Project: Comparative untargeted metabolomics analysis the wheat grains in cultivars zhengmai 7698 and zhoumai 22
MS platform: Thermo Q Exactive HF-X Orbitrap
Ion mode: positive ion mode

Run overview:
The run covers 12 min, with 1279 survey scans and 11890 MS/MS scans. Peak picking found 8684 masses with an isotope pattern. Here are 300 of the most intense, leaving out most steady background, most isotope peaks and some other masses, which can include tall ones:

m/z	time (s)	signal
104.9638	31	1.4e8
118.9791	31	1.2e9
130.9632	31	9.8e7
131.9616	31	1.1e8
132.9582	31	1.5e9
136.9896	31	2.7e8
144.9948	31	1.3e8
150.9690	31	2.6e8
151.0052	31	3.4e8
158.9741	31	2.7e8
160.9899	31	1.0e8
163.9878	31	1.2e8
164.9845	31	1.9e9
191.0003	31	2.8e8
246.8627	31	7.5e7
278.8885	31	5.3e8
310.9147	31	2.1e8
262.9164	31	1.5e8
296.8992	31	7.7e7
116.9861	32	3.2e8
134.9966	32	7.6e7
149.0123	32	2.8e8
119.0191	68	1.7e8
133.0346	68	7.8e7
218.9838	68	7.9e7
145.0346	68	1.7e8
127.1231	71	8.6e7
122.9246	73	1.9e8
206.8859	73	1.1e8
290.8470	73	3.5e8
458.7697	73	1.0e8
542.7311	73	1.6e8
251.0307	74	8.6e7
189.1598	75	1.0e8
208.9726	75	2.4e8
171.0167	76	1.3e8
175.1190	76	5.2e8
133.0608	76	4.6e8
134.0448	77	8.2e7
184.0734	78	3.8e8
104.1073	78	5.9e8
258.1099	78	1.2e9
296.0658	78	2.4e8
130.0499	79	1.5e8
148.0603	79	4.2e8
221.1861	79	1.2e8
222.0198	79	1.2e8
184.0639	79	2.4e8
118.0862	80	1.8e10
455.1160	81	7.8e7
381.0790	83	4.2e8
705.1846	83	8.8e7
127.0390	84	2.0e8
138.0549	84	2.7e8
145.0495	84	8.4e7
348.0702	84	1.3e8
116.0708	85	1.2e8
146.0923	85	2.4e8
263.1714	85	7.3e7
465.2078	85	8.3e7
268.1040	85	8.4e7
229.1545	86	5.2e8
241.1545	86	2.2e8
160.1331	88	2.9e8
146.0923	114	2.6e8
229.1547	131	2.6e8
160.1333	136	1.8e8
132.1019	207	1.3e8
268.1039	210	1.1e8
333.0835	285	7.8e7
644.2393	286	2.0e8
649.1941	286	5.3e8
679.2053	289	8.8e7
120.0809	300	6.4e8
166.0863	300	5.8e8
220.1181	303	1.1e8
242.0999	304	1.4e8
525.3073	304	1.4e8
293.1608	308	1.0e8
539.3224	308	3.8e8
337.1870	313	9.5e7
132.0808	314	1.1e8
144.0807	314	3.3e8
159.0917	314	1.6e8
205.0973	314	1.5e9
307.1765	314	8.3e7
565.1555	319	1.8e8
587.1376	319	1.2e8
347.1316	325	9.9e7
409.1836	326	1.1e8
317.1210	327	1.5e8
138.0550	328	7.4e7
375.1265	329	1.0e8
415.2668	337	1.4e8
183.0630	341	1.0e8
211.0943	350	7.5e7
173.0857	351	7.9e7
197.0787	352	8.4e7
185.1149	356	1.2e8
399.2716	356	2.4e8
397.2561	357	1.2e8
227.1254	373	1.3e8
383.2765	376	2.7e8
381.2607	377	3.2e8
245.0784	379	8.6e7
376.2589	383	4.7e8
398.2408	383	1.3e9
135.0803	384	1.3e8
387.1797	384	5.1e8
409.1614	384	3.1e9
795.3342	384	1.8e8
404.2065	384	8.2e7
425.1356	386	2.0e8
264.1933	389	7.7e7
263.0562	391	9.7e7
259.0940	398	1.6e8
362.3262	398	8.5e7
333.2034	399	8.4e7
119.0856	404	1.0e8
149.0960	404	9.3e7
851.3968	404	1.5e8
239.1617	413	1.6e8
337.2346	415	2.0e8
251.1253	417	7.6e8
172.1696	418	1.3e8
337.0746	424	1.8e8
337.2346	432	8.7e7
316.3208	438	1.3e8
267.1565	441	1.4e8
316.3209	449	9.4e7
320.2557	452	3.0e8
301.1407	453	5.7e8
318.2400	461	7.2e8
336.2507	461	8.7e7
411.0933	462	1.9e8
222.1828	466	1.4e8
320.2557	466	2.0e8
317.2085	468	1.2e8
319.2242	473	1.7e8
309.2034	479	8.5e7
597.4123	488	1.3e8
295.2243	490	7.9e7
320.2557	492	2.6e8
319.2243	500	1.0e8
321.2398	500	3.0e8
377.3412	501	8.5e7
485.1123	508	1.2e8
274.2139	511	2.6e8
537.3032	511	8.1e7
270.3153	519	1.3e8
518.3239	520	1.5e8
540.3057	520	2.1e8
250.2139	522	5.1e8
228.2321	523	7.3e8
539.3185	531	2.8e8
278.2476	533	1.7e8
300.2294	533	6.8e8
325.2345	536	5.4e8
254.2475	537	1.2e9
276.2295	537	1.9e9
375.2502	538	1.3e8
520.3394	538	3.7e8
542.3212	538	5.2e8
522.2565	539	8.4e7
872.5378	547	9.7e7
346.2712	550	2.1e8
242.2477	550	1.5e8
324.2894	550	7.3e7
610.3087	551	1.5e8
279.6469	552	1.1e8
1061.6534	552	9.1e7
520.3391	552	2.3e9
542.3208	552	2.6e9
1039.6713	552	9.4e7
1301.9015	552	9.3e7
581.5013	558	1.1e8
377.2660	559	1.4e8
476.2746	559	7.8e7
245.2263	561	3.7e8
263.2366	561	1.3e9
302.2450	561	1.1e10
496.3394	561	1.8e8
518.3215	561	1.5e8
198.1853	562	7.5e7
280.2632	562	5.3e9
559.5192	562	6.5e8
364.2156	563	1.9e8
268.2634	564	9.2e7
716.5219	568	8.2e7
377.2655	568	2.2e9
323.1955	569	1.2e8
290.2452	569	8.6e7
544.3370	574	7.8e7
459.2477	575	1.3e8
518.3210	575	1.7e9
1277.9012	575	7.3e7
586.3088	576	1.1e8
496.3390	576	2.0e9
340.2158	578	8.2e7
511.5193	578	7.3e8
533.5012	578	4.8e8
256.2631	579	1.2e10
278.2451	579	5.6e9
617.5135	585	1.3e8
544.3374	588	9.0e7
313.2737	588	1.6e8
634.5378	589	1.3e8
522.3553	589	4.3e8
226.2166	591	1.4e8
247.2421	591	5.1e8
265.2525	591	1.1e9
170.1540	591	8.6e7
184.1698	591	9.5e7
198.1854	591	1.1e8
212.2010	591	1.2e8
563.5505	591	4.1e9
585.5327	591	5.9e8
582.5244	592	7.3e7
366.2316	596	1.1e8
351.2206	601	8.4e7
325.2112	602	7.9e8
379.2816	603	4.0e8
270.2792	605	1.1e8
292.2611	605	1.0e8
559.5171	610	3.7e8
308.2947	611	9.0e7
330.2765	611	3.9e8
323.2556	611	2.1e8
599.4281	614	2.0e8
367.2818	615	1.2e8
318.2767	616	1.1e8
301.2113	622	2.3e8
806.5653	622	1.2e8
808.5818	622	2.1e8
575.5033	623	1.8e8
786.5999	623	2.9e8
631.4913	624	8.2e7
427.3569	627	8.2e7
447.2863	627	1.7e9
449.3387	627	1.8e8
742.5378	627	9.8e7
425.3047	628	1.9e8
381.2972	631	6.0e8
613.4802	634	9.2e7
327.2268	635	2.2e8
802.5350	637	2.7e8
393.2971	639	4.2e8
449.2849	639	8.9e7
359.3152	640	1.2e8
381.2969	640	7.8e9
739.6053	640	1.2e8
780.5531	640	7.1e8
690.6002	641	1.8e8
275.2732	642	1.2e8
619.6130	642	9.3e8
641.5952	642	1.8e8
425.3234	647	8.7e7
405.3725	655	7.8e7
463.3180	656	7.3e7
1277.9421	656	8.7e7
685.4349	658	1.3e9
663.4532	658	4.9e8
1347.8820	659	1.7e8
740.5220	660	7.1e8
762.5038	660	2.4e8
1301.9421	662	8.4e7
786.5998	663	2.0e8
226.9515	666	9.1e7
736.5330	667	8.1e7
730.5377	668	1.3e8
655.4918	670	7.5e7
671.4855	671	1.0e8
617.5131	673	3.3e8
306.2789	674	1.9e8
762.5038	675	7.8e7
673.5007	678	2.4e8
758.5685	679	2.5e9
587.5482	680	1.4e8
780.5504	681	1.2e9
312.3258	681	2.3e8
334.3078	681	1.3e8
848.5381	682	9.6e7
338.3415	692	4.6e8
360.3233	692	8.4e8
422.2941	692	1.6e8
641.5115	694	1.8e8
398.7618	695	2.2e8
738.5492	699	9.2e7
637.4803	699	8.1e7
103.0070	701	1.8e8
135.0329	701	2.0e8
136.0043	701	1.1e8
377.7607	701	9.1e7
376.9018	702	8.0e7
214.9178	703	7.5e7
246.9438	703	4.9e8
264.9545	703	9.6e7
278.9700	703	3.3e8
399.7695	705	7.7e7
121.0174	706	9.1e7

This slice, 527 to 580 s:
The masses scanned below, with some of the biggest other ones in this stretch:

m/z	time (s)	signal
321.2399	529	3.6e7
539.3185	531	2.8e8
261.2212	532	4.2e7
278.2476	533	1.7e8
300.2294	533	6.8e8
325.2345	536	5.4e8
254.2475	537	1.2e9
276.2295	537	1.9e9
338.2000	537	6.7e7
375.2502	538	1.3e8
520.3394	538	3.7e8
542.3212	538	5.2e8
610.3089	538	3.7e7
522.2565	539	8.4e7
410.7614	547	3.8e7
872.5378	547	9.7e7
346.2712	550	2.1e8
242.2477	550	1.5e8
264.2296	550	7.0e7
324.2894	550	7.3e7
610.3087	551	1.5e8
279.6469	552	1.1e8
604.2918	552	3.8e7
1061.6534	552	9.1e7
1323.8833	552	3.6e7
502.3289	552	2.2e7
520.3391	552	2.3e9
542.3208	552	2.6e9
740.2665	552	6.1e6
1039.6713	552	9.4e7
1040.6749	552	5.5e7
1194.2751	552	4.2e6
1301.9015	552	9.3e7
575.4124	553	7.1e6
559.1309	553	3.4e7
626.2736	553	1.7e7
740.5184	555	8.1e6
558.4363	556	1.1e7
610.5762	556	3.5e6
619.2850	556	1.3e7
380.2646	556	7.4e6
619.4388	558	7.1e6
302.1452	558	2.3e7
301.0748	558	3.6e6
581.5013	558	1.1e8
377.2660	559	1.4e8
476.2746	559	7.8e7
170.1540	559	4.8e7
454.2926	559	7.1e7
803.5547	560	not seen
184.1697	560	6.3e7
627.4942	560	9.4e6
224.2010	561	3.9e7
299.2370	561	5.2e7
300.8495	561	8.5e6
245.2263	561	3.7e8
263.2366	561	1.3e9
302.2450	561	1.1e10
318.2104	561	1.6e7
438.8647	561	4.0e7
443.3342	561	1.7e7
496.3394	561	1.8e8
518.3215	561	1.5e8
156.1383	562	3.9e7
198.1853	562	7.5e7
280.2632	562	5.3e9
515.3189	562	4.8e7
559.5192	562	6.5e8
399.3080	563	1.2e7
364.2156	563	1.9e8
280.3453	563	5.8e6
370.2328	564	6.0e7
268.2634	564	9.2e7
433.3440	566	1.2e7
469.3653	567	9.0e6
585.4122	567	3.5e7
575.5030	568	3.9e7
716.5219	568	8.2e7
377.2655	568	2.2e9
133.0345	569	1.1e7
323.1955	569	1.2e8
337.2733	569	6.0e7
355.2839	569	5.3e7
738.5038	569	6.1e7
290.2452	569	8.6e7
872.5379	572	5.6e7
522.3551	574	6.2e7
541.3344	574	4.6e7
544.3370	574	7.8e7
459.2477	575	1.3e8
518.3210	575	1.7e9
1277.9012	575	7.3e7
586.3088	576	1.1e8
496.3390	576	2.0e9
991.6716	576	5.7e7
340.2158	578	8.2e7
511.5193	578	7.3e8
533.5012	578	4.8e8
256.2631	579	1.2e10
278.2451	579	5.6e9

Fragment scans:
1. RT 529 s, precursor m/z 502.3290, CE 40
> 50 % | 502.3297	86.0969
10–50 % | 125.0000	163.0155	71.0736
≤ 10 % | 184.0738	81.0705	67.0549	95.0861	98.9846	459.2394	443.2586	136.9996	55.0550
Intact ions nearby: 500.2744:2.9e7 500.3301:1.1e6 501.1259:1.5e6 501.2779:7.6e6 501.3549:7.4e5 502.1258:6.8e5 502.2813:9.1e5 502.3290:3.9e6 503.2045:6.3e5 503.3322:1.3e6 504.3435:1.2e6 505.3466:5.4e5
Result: Likely formula C26H48NO6P ([M+H]+, ion C26H49NO6P+). Estimated probability 0.72. Class: Glycerophospholipids.
Annotated peaks:
m/z 55.0550 C4H7+
m/z 67.0549 C5H7+
m/z 81.0705 C6H9+
m/z 86.0969 C5H12N+
m/z 95.0861 C7H11+
m/z 98.9846 H4O4P+
m/z 125.0000 C2H6O4P+
m/z 136.9996 C3H6O4P+
m/z 163.0155 C5H8O4P+
m/z 184.0738 C5H15NO4P+
m/z 443.2586 C23H40O6P+
m/z 502.3297 precursor

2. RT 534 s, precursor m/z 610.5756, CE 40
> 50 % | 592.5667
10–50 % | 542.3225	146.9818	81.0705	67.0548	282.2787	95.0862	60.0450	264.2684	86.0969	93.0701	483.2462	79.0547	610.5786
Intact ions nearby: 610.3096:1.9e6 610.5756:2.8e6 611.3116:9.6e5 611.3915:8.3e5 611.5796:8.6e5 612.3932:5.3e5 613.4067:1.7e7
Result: Probably Cer 38:1;O3, C38H75NO4, as [M+H]+. Estimated probability 0.87. The spectrum may be mixed.
Annotated peaks:
m/z 60.0450 C2H6NO+
m/z 67.0548 C5H7+
m/z 79.0547 C6H7+
m/z 81.0705 C6H9+
m/z 86.0969 C5H12N+
m/z 93.0701 C7H9+
m/z 95.0862 C7H11+
m/z 264.2684 C18H34N+
m/z 282.2787 C18H36NO+
m/z 592.5667 C38H74NO3+
m/z 610.5786 precursor

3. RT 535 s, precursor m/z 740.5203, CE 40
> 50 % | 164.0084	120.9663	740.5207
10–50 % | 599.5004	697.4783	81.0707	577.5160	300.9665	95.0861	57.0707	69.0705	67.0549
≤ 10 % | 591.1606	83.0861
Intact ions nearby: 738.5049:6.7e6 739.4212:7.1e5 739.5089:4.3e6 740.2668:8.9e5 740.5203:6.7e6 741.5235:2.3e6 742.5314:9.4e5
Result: Likely formula C39H76NO8P ([M+Na]+, ion C39H76NNaO8P+). Estimated probability 0.87. Class: Glycerophospholipids.
Annotated peaks:
m/z 57.0707 C4H9+
m/z 67.0549 C5H7+
m/z 69.0705 C5H9+
m/z 81.0707 C6H9+
m/z 83.0861 C6H11+
m/z 95.0861 C7H11+
m/z 164.0084 C2H8NNaO4P+
m/z 577.5160 C35H70NaO4+
m/z 599.5004 C37H68NaO4+
m/z 697.4783 C37H71NaO8P+
m/z 740.5207 precursor

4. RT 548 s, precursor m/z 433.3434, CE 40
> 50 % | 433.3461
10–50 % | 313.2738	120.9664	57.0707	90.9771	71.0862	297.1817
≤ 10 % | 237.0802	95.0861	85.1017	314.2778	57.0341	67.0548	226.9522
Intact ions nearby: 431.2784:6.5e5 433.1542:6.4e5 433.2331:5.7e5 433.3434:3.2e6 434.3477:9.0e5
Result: Best ion formula, uncertain: C29H46NaO+. This ion alone may not settle the call.

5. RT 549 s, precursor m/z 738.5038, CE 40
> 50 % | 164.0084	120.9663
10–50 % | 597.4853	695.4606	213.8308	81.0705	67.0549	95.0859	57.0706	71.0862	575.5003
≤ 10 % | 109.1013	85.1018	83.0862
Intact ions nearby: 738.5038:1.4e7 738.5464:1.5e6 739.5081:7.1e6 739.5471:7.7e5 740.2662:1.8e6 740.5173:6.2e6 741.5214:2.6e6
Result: Likely formula C39H74NO8P ([M+Na]+, ion C39H74NNaO8P+). Estimated probability 0.90. Class: Glycerophospholipids.
Annotated peaks:
m/z 57.0706 C4H9+
m/z 67.0549 C5H7+
m/z 71.0862 C5H11+
m/z 81.0705 C6H9+
m/z 83.0862 C6H11+
m/z 85.1018 C6H13+
m/z 95.0859 C7H11+
m/z 109.1013 C8H13+
m/z 164.0084 C2H8NNaO4P+
m/z 575.5003 C35H68NaO4+
m/z 597.4853 C37H66NaO4+

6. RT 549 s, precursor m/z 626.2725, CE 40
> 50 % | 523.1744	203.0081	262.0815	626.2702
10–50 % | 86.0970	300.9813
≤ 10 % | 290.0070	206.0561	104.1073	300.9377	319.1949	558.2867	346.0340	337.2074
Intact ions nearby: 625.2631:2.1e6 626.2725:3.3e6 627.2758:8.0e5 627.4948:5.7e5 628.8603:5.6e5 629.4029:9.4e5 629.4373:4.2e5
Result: Small ions: 104.1073 C5H14NO+, 86.0970 C5H12N+.

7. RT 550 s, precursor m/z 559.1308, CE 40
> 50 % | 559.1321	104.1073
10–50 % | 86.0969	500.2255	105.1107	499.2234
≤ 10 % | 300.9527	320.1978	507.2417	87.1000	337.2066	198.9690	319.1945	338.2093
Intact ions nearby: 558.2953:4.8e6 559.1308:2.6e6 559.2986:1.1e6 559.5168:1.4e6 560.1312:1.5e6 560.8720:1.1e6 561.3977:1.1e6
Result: Small ions: 104.1073 C5H14NO+, 86.0969 C5H12N+.

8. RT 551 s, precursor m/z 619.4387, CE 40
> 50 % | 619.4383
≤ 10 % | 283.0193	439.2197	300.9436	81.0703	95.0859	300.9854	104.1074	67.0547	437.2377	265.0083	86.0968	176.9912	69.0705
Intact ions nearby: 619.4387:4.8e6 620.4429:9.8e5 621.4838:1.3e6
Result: Small ions: 104.1074 C5H14NO+, 95.0859 C7H11+, 86.0968 C5H12N+, 81.0703 C6H9+, 69.0705 C5H9+, 67.0547 C5H7+.

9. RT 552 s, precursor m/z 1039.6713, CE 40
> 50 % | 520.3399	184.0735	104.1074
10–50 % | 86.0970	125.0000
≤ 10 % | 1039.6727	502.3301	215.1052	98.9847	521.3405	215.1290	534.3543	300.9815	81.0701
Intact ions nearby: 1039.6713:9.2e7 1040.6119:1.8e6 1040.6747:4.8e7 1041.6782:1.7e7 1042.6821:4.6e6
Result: Best ion formula, uncertain: C52H101N2O14P2+. Estimated probability 0.84. Class: Glycerophospholipids.
Annotated peaks:
m/z 86.0970 C5H12N+
m/z 104.1074 C5H14NO+
m/z 125.0000 C2H6O4P+
m/z 184.0735 C5H15NO4P+
m/z 215.1052 C7H20O5P+
m/z 502.3301 C26H49NO6P+
m/z 1039.6727 precursor

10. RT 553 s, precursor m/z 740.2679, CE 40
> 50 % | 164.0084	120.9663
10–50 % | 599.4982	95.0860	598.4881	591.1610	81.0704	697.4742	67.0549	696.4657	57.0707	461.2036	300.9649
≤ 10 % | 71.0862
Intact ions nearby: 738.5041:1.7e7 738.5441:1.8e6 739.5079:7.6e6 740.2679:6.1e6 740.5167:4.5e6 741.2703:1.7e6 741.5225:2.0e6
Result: Small ions: 95.0860 C7H11+, 81.0704 C6H9+, 71.0862 C5H11+, 67.0549 C5H7+, 57.0707 C4H9+.

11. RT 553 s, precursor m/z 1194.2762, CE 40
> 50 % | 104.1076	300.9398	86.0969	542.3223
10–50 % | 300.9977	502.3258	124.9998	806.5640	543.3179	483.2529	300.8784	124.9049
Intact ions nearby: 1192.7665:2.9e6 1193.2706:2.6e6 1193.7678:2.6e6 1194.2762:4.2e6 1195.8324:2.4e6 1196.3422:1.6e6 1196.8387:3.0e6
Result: Small ions: 104.1076 C5H14NO+, 86.0969 C5H12N+.

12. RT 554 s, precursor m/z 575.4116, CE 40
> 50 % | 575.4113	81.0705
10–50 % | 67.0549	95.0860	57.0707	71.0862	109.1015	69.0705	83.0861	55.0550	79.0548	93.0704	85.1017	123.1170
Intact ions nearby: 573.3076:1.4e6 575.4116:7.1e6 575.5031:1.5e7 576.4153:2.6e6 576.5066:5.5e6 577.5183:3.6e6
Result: Ranked ion formulas (unconfirmed): C38H55O4+, score 0.19. Small ions: 123.1170 C9H15+, 109.1015 C8H13+, 95.0860 C7H11+, 93.0704 C7H9+, 85.1017 C6H13+, 83.0861 C6H11+, 81.0705 C6H9+, 79.0548 C6H7+, 71.0862 C5H11+, 69.0705 C5H9+, 67.0549 C5H7+, 57.0707 C4H9+, 55.0550 C4H7+. The spectrum may be mixed.

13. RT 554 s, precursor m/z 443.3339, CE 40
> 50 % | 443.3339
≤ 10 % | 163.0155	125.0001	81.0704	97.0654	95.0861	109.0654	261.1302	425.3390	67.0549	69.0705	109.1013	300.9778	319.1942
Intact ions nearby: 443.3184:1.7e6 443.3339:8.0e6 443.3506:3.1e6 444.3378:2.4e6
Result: Ranked ion formulas (unconfirmed): C23H48NaO6+, score 0.11. Small ions: 109.1013 C8H13+, 109.0654 C7H9O+, 97.0654 C6H9O+, 95.0861 C7H11+, 81.0704 C6H9+, 69.0705 C5H9+, 67.0549 C5H7+.

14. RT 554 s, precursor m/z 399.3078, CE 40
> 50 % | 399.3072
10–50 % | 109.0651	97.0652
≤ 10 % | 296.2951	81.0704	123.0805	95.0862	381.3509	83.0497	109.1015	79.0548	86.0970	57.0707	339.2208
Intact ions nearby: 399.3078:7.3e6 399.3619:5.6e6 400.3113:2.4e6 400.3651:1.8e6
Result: Small ions: 109.1015 C8H13+, 109.0651 C7H9O+, 97.0652 C6H9O+, 95.0862 C7H11+, 86.0970 C5H12N+, 83.0497 C5H7O+, 81.0704 C6H9+, 79.0548 C6H7+, 57.0707 C4H9+.

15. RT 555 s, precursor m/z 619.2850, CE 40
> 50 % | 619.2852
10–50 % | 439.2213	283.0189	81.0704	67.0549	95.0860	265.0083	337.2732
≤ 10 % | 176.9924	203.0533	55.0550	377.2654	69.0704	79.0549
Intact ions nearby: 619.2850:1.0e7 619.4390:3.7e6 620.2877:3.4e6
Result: A weak lead: LPI 18:2, C27H49O12P, [M+Na]+. Estimated probability 0.58.
Annotated peaks:
m/z 55.0550 C4H7+
m/z 67.0549 C5H7+
m/z 69.0704 C5H9+
m/z 79.0549 C6H7+
m/z 81.0704 C6H9+
m/z 95.0860 C7H11+
m/z 176.9924 C3H7NaO5P+
m/z 203.0533 C6H12NaO6+
m/z 265.0083 C6H11NaO8P+
m/z 283.0189 C6H13NaO9P+
m/z 439.2213 C21H37NaO6P+
m/z 619.2852 precursor

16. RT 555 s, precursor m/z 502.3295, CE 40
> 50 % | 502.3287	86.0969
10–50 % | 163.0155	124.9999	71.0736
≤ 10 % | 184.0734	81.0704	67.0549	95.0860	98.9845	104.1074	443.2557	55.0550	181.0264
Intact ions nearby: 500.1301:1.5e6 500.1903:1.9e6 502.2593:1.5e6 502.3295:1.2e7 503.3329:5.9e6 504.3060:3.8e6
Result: Likely formula C26H48NO6P ([M+H]+, ion C26H49NO6P+). Estimated probability 0.72.
Annotated peaks:
m/z 55.0550 C4H7+
m/z 67.0549 C5H7+
m/z 81.0704 C6H9+
m/z 86.0969 C5H12N+
m/z 95.0860 C7H11+
m/z 98.9845 H4O4P+
m/z 104.1074 C5H14NO+
m/z 124.9999 C2H6O4P+
m/z 163.0155 C5H8O4P+
m/z 181.0264 C5H10O5P+
m/z 184.0734 C5H15NO4P+
m/z 443.2557 C23H40O6P+
m/z 502.3287 precursor

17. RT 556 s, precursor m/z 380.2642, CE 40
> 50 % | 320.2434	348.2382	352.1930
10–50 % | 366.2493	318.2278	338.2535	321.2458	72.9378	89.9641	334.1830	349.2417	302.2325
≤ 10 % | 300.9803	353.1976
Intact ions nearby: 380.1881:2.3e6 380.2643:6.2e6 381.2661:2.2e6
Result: Mass differences fit CH4O to 348.2382, C2H2O to 338.2535, C2H4O2 to 320.2434.

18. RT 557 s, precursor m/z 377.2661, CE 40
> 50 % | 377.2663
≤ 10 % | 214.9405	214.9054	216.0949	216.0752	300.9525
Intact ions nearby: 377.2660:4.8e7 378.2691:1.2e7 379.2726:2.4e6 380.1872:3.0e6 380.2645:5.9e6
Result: Composition C21H38NaO4+; not identified further. This ion alone may not settle the call.

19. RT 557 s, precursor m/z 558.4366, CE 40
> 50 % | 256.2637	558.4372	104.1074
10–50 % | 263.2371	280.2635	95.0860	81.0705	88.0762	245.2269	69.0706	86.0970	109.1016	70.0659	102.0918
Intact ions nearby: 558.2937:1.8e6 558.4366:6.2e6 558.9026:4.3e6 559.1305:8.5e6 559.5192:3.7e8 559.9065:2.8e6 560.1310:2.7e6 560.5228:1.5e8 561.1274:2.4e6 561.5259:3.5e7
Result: Best ion formula, uncertain: C31H60NO7+. The call may need more than this one scan. Estimated probability 0.69. The spectrum may be mixed.
Annotated peaks:
m/z 69.0706 C5H9+
m/z 81.0705 C6H9+
m/z 95.0860 C7H11+
m/z 109.1016 C8H13+
m/z 245.2269 C18H29+
m/z 256.2637 C16H34NO+
m/z 263.2371 C18H31O+
m/z 280.2635 C18H34NO+
m/z 558.4372 precursor

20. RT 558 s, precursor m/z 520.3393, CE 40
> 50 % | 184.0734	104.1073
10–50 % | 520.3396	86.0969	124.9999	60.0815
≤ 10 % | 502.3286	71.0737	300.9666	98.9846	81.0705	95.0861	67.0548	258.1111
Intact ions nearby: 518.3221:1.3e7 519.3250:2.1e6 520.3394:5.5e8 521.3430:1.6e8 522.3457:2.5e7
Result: Fragments are those of a lysophosphatidylcholine. Mass fits LPC 18:2, C26H50NO7P, as [M+H]+.
Annotated peaks:
m/z 60.0815 C3H10N+
m/z 86.0969 C5H12N+
m/z 104.1073 C5H14NO+
m/z 124.9999 C2H6O4P+
m/z 184.0734 C5H15NO4P+
m/z 502.3286 C26H49NO6P+
m/z 520.3396 precursor

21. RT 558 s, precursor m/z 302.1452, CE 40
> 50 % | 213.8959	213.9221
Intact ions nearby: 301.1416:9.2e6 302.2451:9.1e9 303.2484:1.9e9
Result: Best ion formula, uncertain: C16H22NaO4+. What was isolated is the M+1 isotope of that ion. The spectrum may be mixed.

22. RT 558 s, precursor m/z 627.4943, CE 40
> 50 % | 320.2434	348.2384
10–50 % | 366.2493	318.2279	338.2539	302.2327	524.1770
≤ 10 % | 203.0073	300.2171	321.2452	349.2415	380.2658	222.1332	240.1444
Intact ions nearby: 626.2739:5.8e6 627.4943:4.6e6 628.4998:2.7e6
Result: Ranked ion formulas (unconfirmed): C35H67N2O7+, score 0.69. Under C35H67N2O7+: assigned ions: 380.2658 C18H38NO7+, 366.2493 C17H36NO7+, 348.2384 C17H34NO6+, 338.2539 C16H36NO6+, 320.2434 C16H34NO5+, 318.2279 C16H32NO5+, 302.2327 C16H32NO4+, 300.2171 C16H30NO4+, 240.1444 C9H22NO6+, 222.1332 C9H20NO5+.

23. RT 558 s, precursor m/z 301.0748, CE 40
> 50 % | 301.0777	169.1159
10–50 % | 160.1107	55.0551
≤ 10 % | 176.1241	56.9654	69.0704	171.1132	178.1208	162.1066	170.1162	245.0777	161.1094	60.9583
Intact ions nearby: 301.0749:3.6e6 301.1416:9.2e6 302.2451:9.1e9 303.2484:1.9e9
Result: Small ions: 69.0704 C5H9+, 55.0551 C4H7+. The spectrum may be mixed.

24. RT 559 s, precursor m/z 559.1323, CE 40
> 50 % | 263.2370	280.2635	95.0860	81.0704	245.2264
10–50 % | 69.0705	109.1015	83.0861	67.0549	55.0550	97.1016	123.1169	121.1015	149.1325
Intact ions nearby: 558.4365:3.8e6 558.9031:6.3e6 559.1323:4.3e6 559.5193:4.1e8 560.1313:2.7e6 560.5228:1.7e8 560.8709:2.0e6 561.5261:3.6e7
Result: Small ions: 149.1325 C11H17+, 123.1169 C9H15+, 121.1015 C9H13+, 109.1015 C8H13+, 97.1016 C7H13+, 95.0860 C7H11+, 83.0861 C6H11+, 81.0704 C6H9+, 69.0705 C5H9+, 67.0549 C5H7+, 55.0550 C4H7+. The spectrum may be mixed.

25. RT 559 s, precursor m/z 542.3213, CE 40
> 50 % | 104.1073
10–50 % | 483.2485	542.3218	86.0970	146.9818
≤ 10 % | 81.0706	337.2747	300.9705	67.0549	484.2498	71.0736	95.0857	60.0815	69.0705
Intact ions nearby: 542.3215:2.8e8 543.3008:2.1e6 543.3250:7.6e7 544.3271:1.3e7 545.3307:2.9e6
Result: Appears at about the same time as scan 20, and together they fit one molecule, C26H50NO7P, as [M+H]+ there and [M+Na]+ here. The ion is then C26H50NNaO7P+.
Annotated peaks:
m/z 86.0970 C5H12N+
m/z 104.1073 C5H14NO+
m/z 146.9818 C2H5NaO4P+
m/z 483.2485 C23H41NaO7P+
m/z 542.3218 precursor

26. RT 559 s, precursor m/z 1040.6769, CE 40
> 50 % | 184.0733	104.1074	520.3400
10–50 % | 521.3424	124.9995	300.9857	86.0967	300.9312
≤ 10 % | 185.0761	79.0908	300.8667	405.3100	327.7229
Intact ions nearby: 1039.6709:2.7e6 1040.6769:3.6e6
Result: Best ion formula, uncertain: C52H101N2O14P2+. What was isolated is the M+1 isotope of that ion. Estimated probability 0.78.

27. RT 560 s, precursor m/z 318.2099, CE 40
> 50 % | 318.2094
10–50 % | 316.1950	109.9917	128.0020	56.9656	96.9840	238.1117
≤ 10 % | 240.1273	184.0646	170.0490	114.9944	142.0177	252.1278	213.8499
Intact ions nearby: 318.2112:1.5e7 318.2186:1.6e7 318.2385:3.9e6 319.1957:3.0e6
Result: Reads as calcium adduct ion (CaC18H32NO+). Estimated probability 0.88. The spectrum may be mixed.

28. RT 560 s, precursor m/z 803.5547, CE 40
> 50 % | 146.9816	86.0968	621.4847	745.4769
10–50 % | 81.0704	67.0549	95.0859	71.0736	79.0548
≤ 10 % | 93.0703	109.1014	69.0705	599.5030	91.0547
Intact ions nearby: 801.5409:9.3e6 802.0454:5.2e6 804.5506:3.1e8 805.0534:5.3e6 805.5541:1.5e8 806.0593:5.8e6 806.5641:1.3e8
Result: Small ions: 109.1014 C8H13+, 95.0859 C7H11+, 93.0703 C7H9+, 91.0547 C7H7+, 86.0968 C5H12N+, 81.0704 C6H9+, 79.0548 C6H7+, 69.0705 C5H9+, 67.0549 C5H7+.

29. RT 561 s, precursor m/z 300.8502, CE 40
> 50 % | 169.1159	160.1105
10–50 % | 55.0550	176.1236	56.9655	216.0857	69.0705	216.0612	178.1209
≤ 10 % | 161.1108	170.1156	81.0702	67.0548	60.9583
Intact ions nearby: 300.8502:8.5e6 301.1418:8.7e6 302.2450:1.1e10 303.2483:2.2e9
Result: Small ions: 81.0702 C6H9+, 69.0705 C5H9+, 67.0548 C5H7+, 55.0550 C4H7+. The spectrum may be mixed.

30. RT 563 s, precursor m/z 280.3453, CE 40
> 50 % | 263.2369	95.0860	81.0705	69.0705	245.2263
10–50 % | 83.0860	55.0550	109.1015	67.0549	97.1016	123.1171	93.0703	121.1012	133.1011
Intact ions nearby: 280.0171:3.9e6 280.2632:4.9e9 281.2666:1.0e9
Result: Small ions: 69.0705 C5H9+, 67.0549 C5H7+, 55.0550 C4H7+. The spectrum may be mixed.

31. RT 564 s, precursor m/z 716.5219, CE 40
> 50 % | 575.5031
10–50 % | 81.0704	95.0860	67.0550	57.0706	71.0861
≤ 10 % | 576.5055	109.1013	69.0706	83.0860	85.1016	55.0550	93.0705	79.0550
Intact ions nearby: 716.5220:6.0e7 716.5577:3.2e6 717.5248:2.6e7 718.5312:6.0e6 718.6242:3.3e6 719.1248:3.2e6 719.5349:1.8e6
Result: This mass peaks at the same time as that of scan 5, and together they fit one molecule, C39H74NO8P, as [M+Na]+ there and [M+H]+ here. [M+H]+ of PE 34:2, C39H74NO8P (rule-based lipid annotation).
Annotated peaks:
m/z 55.0550 C4H7+
m/z 57.0706 C4H9+
m/z 67.0550 C5H7+
m/z 69.0706 C5H9+
m/z 71.0861 C5H11+
m/z 79.0550 C6H7+
m/z 81.0704 C6H9+
m/z 83.0860 C6H11+
m/z 85.1016 C6H13+
m/z 93.0705 C7H9+
m/z 95.0860 C7H11+
m/z 109.1013 C8H13+
m/z 575.5031 C37H67O4+

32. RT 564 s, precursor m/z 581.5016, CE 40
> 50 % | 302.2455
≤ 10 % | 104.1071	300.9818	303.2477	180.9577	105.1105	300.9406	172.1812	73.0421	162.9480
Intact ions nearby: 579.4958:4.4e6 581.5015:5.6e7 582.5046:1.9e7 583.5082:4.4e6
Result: Best ion formula, uncertain: C36H66N2NaO2+. Estimated probability 0.89.
Annotated peaks:
m/z 302.2455 C18H33NNaO+

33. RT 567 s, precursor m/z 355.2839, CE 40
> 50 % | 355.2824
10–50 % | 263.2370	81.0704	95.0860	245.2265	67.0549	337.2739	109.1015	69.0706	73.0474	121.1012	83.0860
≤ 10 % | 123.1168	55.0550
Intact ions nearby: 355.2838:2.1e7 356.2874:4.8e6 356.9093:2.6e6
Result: Tentative: MG 18:2 (C21H38O4, [M+H]+).
Annotated peaks:
m/z 81.0704 C6H9+
m/z 83.0860 C6H11+
m/z 95.0860 C7H11+
m/z 109.1015 C8H13+
m/z 121.1012 C9H13+
m/z 123.1168 C9H15+
m/z 245.2265 C18H29+
m/z 263.2370 C18H31O+
m/z 337.2739 C21H37O3+
m/z 355.2824 precursor

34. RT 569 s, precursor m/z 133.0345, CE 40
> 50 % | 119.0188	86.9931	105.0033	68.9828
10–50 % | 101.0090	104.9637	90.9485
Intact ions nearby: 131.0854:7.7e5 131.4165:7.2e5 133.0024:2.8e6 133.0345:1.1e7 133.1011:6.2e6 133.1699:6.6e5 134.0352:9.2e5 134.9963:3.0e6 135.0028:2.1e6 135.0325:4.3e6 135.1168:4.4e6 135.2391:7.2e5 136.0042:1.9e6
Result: Reads as magnesium adduct ion (MgC3H9O4+). Estimated probability 0.97.

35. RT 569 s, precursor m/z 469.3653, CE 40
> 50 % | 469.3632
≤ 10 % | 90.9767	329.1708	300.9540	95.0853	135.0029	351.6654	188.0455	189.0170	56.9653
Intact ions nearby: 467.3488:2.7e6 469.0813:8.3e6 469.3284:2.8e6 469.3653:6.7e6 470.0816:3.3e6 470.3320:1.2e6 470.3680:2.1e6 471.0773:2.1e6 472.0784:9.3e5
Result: Composition C29H50NaO3+; not identified further. This ion alone may not settle the call. The spectrum may be mixed.

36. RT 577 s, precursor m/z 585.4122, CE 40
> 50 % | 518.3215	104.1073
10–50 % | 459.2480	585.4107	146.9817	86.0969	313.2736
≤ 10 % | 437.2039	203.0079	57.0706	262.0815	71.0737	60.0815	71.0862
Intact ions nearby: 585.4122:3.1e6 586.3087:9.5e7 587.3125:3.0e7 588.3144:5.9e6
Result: Small ions: 104.1073 C5H14NO+, 86.0969 C5H12N+.

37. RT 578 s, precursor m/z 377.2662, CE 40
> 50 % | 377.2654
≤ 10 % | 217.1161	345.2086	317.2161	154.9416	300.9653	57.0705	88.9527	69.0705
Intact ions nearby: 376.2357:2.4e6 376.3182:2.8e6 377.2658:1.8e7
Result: Elutes with scan 33, and the two masses fit one molecule, C21H38O4, as [M+H]+ there and [M+Na]+ here. Going by this scan only: Small ions: 69.0705 C5H9+, 57.0705 C4H9+.

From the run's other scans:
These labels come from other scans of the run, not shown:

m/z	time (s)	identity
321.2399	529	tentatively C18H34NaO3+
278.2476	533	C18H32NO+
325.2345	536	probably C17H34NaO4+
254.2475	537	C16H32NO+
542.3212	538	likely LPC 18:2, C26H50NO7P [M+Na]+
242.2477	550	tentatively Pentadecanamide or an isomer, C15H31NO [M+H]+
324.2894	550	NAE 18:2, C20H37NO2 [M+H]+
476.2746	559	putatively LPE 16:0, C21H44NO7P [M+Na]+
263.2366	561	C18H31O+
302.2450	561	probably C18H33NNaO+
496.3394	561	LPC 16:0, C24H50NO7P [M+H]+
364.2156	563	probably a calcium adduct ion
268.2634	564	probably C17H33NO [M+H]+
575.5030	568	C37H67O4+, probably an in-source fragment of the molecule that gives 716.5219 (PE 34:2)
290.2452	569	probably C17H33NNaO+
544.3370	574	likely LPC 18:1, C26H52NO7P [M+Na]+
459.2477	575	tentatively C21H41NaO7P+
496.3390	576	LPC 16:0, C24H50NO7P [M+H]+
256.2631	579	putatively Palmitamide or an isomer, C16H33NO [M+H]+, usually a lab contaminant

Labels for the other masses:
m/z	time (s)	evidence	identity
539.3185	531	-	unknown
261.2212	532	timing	probably [M+H-NH3]+ of the molecule that gives 278.2476 (C18H31NO)
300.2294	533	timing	probably [M+Na]+ of the molecule that gives 278.2476 (C18H31NO)
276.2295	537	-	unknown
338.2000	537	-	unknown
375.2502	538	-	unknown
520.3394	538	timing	probably [M+H]+ of the molecule that gives 542.3212 (likely LPC 18:2)
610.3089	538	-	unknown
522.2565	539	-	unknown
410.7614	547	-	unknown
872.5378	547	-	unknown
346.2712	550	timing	probably [M+Na]+ of the molecule that gives 324.2894 (NAE 18:2)
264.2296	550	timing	probably [M+Na]+ of the molecule that gives 242.2477 (tentatively Pentadecanamide or an isomer)
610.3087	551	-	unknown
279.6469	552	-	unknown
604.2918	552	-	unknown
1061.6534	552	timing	probably [2M+Na]+ of the molecule that gives 520.3391 (LPC 18:2)
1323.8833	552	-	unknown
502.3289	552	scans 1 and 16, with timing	probably [M+H-H2O]+ of the molecule that gives 520.3391 (LPC 18:2)
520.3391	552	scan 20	LPC 18:2, C26H50NO7P [M+H]+
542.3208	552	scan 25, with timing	probably [M+Na]+ of the molecule that gives 520.3391 (LPC 18:2)
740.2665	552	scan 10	unknown
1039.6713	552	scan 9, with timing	probably [2M+H]+ of the molecule that gives 520.3391 (LPC 18:2)
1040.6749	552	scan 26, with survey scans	probably an isotope peak of 1039.6713
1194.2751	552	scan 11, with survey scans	probably an isotope peak of 1193.7709
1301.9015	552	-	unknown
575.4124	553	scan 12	unknown
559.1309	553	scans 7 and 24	unknown
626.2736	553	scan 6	unknown
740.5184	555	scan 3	probably C39H76NO8P [M+Na]+
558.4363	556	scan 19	tentatively C31H60NO7+ (the spectrum may be mixed)
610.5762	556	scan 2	likely Cer 38:1;O3, C38H75NO4 [M+H]+ (the spectrum may be mixed)
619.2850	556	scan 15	tentatively LPI 18:2, C27H49O12P [M+Na]+
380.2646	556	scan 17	unknown
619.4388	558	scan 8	unknown
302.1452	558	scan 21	perhaps an isotope peak of C16H22NaO4+
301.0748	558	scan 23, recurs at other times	unknown (perhaps background, or a peak's tail)
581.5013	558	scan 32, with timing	probably [2M+Na]+ of the molecule that gives 302.2450 (C18H33NO)
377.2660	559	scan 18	probably C21H38NaO4+
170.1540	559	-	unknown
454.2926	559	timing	probably [M+H]+ of the molecule that gives 476.2746 (putatively LPE 16:0)
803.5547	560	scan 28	unknown
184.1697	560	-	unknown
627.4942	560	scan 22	unknown
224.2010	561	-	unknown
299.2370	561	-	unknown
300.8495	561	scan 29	unknown
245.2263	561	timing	probably [M+H-H2O]+ of the molecule that gives 263.2366 (C18H30O)
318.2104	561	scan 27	probably a calcium adduct ion
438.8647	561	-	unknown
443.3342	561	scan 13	unknown
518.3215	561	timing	probably [M+Na]+ of the molecule that gives 496.3394 (LPC 16:0)
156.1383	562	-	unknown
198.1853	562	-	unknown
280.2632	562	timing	probably [M+H]+ of the molecule that gives 302.2450 (C18H33NO)
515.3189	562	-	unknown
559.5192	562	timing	probably [2M+H]+ of the molecule that gives 302.2450 (C18H33NO)
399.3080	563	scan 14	unknown
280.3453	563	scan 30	unknown
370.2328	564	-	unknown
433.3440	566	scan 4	tentatively C29H46NaO+
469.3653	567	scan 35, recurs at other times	probably C29H50NaO3+ (the spectrum may be mixed) (perhaps background, or a peak's tail)
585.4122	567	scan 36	unknown
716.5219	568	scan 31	PE 34:2, C39H74NO8P [M+H]+
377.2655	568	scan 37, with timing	probably [M+Na]+ of the molecule that gives 355.2839 (tentatively MG 18:2 or an isomer)
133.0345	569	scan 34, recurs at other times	probably a magnesium adduct ion (perhaps background, or a peak's tail)
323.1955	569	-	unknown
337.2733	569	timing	probably [M+H-H2O]+ of the molecule that gives 355.2839 (tentatively MG 18:2 or an isomer)
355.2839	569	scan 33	tentatively MG 18:2 or an isomer, C21H38O4 [M+H]+
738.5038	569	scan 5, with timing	probably [M+Na]+ of the molecule that gives 716.5219 (PE 34:2)
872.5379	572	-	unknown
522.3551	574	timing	probably [M+H]+ of the molecule that gives 544.3370 (likely LPC 18:1)
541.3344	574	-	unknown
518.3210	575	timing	probably [M+Na]+ of the molecule that gives 496.3390 (LPC 16:0)
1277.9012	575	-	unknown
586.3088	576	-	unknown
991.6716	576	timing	probably [2M+H]+ of the molecule that gives 496.3390 (LPC 16:0)
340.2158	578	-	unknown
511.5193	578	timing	probably [2M+H]+ of the molecule that gives 256.2631 (putatively Palmitamide or an isomer), usually a lab contaminant
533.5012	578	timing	probably [2M+Na]+ of the molecule that gives 256.2631 (putatively Palmitamide or an isomer), usually a lab contaminant
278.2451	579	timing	probably [M+Na]+ of the molecule that gives 256.2631 (putatively Palmitamide or an isomer), usually a lab contaminant

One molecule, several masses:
- At 533 s, 3 masses probably come from one molecule, C18H31NO: 278.2476 [M+H]+, 300.2294 [M+Na]+ and 261.2212 [M+H-NH3]+.
- At 538 s, 2 masses probably come from one molecule, likely LPC 18:2 (C26H50NO7P): 542.3212 [M+Na]+ and 520.3394 [M+H]+.
- At 550 s, 2 masses probably come from one molecule, NAE 18:2 (C20H37NO2): 324.2894 [M+H]+ and 346.2712 [M+Na]+.
- At 550 s, 2 masses probably come from one molecule, tentatively Pentadecanamide or an isomer (C15H31NO): 242.2477 [M+H]+ and 264.2296 [M+Na]+.
- At 552 s, 5 masses probably come from one molecule, LPC 18:2 (C26H50NO7P): 520.3391 [M+H]+, 542.3208 [M+Na]+, 502.3289 [M+H-H2O]+, 1039.6713 [2M+H]+ and 1061.6534 [2M+Na]+.
- At 559 s, 2 masses probably come from one molecule, putatively LPE 16:0 (C21H44NO7P): 476.2746 [M+Na]+ and 454.2926 [M+H]+.
- At 561 s, 2 masses probably come from one molecule, LPC 16:0 (C24H50NO7P): 496.3394 [M+H]+ and 518.3215 [M+Na]+.
- At 561 s, 4 masses probably come from one molecule, C18H33NO: 302.2450 [M+Na]+, 280.2632 [M+H]+, 559.5192 [2M+H]+ and 581.5013 [2M+Na]+.
- At 561 s, 2 masses probably come from one molecule, C18H30O: 263.2366 [M+H]+ and 245.2263 [M+H-H2O]+.
- At 568 s, 3 masses probably come from one molecule, PE 34:2 (C39H74NO8P): 716.5219 [M+H]+, 738.5038 [M+Na]+ and 575.5030 fragment.
- At 569 s, 3 masses probably come from one molecule, tentatively MG 18:2 or an isomer (C21H38O4): 355.2839 [M+H]+, 377.2655 [M+Na]+ and 337.2733 [M+H-H2O]+.
- At 574 s, 2 masses probably come from one molecule, likely LPC 18:1 (C26H52NO7P): 544.3370 [M+Na]+ and 522.3551 [M+H]+.
- At 576 s, 3 masses probably come from one molecule, LPC 16:0 (C24H50NO7P): 496.3390 [M+H]+, 518.3210 [M+Na]+ and 991.6716 [2M+H]+.
- At 579 s, 4 masses probably come from one molecule, putatively Palmitamide or an isomer (C16H33NO), usually a lab contaminant: 256.2631 [M+H]+, 278.2451 [M+Na]+, 511.5193 [2M+H]+ and 533.5012 [2M+Na]+.